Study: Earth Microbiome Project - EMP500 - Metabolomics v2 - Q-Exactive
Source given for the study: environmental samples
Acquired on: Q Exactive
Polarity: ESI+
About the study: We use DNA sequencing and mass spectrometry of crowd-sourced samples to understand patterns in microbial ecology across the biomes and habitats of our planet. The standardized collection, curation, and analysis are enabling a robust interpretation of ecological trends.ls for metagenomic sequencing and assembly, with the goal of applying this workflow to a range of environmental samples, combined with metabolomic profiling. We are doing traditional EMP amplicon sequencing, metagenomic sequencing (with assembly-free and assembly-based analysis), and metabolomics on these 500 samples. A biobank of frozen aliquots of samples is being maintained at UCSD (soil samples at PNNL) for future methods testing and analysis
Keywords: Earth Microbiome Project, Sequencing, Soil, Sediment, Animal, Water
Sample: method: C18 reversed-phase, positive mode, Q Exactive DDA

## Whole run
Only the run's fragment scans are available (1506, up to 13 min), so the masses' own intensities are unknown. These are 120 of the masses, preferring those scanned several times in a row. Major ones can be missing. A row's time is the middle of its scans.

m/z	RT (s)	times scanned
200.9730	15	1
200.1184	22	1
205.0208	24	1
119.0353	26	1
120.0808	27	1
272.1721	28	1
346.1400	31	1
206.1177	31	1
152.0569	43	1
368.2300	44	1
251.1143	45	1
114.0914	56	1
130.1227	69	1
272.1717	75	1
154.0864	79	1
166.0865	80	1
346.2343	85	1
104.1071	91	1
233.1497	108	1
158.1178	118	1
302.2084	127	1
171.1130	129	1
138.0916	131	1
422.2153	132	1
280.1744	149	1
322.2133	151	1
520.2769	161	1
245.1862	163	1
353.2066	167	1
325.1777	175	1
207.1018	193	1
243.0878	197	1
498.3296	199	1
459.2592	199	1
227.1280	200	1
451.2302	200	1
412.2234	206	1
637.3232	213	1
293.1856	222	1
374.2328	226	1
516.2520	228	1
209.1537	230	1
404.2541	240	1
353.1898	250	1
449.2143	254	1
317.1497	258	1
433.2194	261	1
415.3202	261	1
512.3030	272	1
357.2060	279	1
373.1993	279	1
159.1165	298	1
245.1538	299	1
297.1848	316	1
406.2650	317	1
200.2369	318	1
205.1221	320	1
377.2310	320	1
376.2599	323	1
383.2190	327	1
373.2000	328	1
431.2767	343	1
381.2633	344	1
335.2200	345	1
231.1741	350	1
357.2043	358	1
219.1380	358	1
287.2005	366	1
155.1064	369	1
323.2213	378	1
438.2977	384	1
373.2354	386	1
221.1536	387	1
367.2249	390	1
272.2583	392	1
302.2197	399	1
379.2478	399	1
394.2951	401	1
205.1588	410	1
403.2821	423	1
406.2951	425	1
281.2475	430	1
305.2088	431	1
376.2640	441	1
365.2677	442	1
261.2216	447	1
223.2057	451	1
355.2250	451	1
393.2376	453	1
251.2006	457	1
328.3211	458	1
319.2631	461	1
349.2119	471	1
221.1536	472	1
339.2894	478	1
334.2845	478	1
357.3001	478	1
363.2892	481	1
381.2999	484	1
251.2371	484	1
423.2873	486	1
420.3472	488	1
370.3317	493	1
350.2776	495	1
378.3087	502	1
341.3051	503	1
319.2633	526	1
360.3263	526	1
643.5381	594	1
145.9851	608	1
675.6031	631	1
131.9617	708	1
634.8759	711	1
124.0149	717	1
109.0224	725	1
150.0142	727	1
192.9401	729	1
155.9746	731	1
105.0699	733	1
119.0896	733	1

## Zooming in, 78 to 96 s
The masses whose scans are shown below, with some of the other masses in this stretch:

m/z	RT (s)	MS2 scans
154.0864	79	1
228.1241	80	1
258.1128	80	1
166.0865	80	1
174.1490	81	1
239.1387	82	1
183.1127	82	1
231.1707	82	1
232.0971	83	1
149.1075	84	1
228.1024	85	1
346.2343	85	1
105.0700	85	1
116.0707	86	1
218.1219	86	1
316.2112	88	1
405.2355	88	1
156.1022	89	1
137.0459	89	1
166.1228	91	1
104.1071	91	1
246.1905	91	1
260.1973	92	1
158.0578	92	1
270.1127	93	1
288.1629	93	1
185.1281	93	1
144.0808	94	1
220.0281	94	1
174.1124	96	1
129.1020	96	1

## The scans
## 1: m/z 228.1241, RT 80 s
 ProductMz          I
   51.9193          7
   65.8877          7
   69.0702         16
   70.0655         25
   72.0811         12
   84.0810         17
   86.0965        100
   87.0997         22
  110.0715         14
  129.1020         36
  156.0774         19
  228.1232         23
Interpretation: Ion formula probably C11H18NO4+. A better scan would help confirm this. (p = 0.59).
Assigned peaks: m/z 228.1232 C11H18NO4+ precursor; m/z 86.0965 C5H12N+; m/z 84.0810 C5H10N+; m/z 72.0811 C4H10N+; m/z 70.0655 C4H8N+; m/z 69.0702 C5H9+

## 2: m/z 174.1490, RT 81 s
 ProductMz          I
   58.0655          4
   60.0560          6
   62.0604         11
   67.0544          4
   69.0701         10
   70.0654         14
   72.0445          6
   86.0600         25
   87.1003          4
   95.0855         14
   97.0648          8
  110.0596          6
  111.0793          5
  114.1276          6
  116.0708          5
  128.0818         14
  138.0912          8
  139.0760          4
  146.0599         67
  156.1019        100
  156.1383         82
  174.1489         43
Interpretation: Likely formula C9H19NO2 ([M+H]+, ion C9H20NO2+).

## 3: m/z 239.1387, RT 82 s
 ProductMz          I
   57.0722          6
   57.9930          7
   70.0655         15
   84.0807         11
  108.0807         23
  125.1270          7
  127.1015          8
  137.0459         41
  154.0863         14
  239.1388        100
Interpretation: Likely formula C12H18N2O3 ([M+H]+, ion C12H19N2O3+). A better scan would help confirm this. (p = 0.91).
Structure candidates for C12H18N2O3 [M+H]+, most likely first: CCCC(=O)NCc1c(CO)cnc(C)c1O (in silico), p=6%; Cc1ncc(CO)c(CNC(=O)C(C)C)c1O, p=5%; other, p=89%
Assigned peaks: m/z 239.1388 C12H19N2O3+ precursor; m/z 154.0863 C8H12NO2+; m/z 108.0807 C7H10N+; m/z 84.0807 C5H10N+; m/z 70.0655 C4H8N+; m/z 57.9930 CNO2+

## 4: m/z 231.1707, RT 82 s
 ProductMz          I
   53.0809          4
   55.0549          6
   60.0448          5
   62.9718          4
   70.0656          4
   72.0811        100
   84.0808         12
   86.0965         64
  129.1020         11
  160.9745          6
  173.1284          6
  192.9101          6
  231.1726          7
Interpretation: Likely formula C11H22N2O3 ([M+H]+, ion C11H23N2O3+). (p = 0.97). Class: Carboxylic acids and derivatives.
Structure candidates for C11H22N2O3 [M+H]+, most likely first: Valylleucine, CC(C)CC(NC(=O)C(N)C(C)C)C(=O)O, p=7%; ValylIsoleucine, CCC(C)C(NC(=O)C(N)C(C)C)C(=O)O, p=4%; other, p=89%
Assigned peaks: m/z 231.1726 C11H23N2O3+ precursor; m/z 173.1284 C8H17N2O2+; m/z 129.1020 C6H13N2O+; m/z 86.0965 C5H12N+; m/z 84.0808 C5H10N+; m/z 72.0811 C4H10N+; m/z 70.0656 C4H8N+; m/z 60.0448 C2H6NO+; m/z 55.0549 C4H7+

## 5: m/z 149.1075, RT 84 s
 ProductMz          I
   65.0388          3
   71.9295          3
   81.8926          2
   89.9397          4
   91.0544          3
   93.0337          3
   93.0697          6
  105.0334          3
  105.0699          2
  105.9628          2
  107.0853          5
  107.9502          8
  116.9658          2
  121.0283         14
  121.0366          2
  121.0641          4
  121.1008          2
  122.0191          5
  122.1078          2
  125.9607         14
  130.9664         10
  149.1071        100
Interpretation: Ion formula probably C9H13N2+. This ion alone may not settle the call.

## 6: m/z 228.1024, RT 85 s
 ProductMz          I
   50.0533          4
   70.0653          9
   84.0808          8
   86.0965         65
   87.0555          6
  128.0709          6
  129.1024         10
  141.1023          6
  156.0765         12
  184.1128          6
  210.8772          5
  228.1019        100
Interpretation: Ion formula probably C14H14NO2+. A better scan would help confirm this.

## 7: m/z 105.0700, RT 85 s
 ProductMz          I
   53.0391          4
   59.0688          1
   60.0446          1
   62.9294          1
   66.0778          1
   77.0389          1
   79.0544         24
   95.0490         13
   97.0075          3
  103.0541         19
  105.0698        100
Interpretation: Ion formula C8H9+; adduct and structure open.

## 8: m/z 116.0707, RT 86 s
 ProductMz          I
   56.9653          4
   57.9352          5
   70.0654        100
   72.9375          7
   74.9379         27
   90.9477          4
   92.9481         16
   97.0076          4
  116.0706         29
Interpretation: Likely Proline, O=C(O)C1CCCN1 or a close isomer (C5H9NO2, [M+H]+). (p = 0.80). Class: Carboxylic acids and derivatives.
Structure candidates for C5H9NO2 [M+H]+, most likely first: Proline, O=C(O)C1CCCN1, p=44%; other, p=56%
Assigned peaks: m/z 116.0706 C5H10NO2+ precursor; m/z 70.0654 C4H8N+

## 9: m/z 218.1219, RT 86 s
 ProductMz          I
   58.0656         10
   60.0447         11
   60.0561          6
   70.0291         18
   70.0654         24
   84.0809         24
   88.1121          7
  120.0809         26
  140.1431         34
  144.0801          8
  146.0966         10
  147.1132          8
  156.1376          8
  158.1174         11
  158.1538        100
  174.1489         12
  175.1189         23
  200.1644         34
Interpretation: By mass alone: 158.1538 C9H20NO+, 158.1174 C8H16NO2+, 140.1431 C9H18N+, 88.1121 C5H14N+, 84.0809 C5H10N+, 70.0654 C4H8N+, 70.0291 C3H4NO+, 60.0447 C2H6NO+, 58.0656 C3H8N+. No confident formula. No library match.

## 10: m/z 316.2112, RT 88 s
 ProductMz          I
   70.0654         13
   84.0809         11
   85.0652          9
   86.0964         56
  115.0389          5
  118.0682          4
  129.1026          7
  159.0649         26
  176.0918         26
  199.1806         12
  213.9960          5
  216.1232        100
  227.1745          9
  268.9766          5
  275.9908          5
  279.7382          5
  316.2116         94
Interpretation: Tentatively COC(=O)CCC(=O)OCCN1C(C)(C)CC(O)CC1(C)C (C16H29NO5, [M+H]+). (p = 0.55).
Structure candidates for C16H29NO5 [M+H]+, most likely first: COC(=O)CCC(=O)OCCN1C(C)(C)CC(O)CC1(C)C, p=55%; C=C(CC(=O)OC)OOCCN1C(C)(C)CC(O)CC1(C)C, p=4%; other, p=41%
Assigned peaks: m/z 316.2116 C16H30NO5+ precursor; m/z 216.1232 C10H18NO4+; m/z 176.0918 C7H14NO4+; m/z 159.0649 C7H11O4+; m/z 115.0389 C5H7O3+; m/z 86.0964 C5H12N+; m/z 85.0652 C5H9O+; m/z 84.0809 C5H10N+; m/z 70.0654 C4H8N+

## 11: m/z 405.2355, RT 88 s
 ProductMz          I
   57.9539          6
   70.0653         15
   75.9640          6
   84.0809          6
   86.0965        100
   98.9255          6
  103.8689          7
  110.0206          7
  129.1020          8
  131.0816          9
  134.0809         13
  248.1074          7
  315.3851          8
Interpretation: By mass alone: 134.0809 C5H12NO3+, 131.0816 C5H11N2O2+, 129.1020 C6H13N2O+, 86.0965 C5H12N+, 84.0809 C5H10N+, 70.0653 C4H8N+. No confident formula. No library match.

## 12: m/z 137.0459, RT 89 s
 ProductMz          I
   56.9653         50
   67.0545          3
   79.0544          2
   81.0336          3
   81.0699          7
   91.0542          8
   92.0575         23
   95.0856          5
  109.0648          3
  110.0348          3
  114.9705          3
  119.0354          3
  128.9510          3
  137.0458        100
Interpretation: Ion formula C5H5N4O+; adduct and structure open. A better scan would help confirm this.

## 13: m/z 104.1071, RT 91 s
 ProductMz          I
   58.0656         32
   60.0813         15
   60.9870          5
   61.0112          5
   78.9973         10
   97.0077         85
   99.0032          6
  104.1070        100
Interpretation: Ion formula C5H14NO+; adduct and structure open.

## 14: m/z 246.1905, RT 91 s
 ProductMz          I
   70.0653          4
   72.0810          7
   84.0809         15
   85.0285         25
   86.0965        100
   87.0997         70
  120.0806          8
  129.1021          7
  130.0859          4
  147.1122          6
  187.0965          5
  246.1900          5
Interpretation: By mass alone: 147.1122 C6H15N2O2+, 129.1021 C6H13N2O+, 86.0965 C5H12N+, 84.0809 C5H10N+, 72.0810 C4H10N+. No confident formula. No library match.

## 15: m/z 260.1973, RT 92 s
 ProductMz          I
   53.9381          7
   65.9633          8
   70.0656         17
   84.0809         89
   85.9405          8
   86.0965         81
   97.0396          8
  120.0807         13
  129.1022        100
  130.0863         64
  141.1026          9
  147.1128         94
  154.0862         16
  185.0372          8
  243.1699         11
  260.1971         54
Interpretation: [M+H]+ of C12H25N3O3; a weak lead is H-Lys-Leu-OH, CC(C)CC(NC(=O)C(N)CCCCN)C(=O)O or something close to it. (p = 0.54). Class: Carboxylic acids and derivatives.
Assigned peaks: m/z 260.1971 C12H26N3O3+ precursor; m/z 243.1699 C12H23N2O3+; m/z 147.1128 C6H15N2O2+; m/z 141.1026 C7H13N2O+; m/z 130.0863 C6H12NO2+; m/z 129.1022 C6H13N2O+; m/z 120.0807 C8H10N+; m/z 97.0396 C4H5N2O+; m/z 86.0965 C5H12N+; m/z 84.0809 C5H10N+; m/z 70.0656 C4H8N+

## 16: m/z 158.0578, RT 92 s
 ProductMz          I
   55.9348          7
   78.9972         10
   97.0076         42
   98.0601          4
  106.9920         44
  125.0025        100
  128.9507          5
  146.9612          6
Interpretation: Ion formula C8H9NNaO+; adduct and structure open. This ion alone may not settle the call. Much of the strong signal is not assigned to this ion.

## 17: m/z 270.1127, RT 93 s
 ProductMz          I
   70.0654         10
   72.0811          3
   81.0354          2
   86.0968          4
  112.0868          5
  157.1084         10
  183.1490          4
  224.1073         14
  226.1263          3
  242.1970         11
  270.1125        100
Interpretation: Neutral losses: CH2O2 to 224.1073. By mass alone: 157.1084 C6H13N4O+, 112.0868 C5H10N3+, 86.0968 C5H12N+, 72.0811 C4H10N+, 70.0654 C4H8N+. No confident formula. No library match.

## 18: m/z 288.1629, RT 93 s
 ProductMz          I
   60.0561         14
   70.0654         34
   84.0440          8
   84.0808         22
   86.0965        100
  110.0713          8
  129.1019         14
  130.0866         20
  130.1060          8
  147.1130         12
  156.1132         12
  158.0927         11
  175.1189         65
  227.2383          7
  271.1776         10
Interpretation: By mass alone: 147.1130 C6H15N2O2+, 130.0866 C6H12NO2+, 86.0965 C5H12N+, 84.0808 C5H10N+, 84.0440 C4H6NO+, 70.0654 C4H8N+. No confident formula. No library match.

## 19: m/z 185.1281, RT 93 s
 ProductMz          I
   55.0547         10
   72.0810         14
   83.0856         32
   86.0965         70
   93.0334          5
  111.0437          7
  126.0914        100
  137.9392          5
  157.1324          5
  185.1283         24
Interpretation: Likely formula C9H16N2O2 ([M+H]+, ion C9H17N2O2+). (p = 0.74).
Structure candidates for C9H16N2O2 [M+H]+, most likely first: N-[3-(2-oxopyrrolidin-1-yl)propyl]acetamide, CC(=O)NCCCN1CCCC1=O, p=12%; N-(4-acetamidobutyl)prop-2-enamide, C=CC(=O)NCCCCNC(C)=O (in silico), p=3%; other, p=85%
Assigned peaks: m/z 185.1283 C9H17N2O2+ precursor; m/z 126.0914 C7H12NO+; m/z 111.0437 C6H7O2+; m/z 93.0334 C6H5O+; m/z 86.0965 C5H12N+; m/z 83.0856 C6H11+; m/z 72.0810 C4H10N+; m/z 55.0547 C4H7+

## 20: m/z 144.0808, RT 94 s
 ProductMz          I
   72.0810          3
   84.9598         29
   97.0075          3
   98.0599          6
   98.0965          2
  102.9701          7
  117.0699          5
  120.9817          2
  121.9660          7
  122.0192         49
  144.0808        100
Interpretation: Ion formula C10H10N+; adduct and structure open. A better scan would help confirm this.

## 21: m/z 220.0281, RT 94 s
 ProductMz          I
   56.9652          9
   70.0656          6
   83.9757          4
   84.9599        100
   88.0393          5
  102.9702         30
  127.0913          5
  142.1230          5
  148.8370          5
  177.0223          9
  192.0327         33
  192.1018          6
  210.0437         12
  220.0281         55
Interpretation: Reads as calcium adduct ion (CaC9H10NO3+). (p = 0.86)

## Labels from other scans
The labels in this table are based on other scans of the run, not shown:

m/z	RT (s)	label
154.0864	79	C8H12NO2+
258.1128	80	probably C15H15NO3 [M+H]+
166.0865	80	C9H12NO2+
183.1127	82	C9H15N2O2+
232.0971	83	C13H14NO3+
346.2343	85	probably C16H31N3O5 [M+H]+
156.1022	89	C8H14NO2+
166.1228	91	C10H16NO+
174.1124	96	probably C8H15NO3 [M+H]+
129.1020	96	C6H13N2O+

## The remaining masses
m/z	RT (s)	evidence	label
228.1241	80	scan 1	tentatively C11H18NO4+
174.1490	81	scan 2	probably C9H19NO2 [M+H]+
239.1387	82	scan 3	probably C12H18N2O3 [M+H]+
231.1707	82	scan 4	probably C11H22N2O3 [M+H]+
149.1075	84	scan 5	tentatively C9H13N2+
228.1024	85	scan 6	tentatively C14H14NO2+
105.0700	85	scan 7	probably C8H9+
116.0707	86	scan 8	likely Proline or an isomer, C5H9NO2 [M+H]+
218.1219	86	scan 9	not assigned
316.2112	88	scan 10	tentatively COC(=O)CCC(=O)OCCN1C(C)(C)CC(O)CC1(C)C, C16H29NO5 [M+H]+, usually a lab contaminant
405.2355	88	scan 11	not assigned
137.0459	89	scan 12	probably C5H5N4O+
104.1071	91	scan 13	probably C5H14NO+
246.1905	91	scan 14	not assigned
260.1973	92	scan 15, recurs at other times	tentatively H-Lys-Leu-OH or an isomer, C12H25N3O3 [M+H]+ (perhaps background, or a peak's tail)
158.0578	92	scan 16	probably C8H9NNaO+ (the spectrum may be mixed)
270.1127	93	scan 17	not assigned
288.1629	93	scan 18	not assigned
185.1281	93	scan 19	probably C9H16N2O2 [M+H]+
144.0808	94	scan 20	probably C10H10N+
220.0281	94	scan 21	probably a calcium adduct ion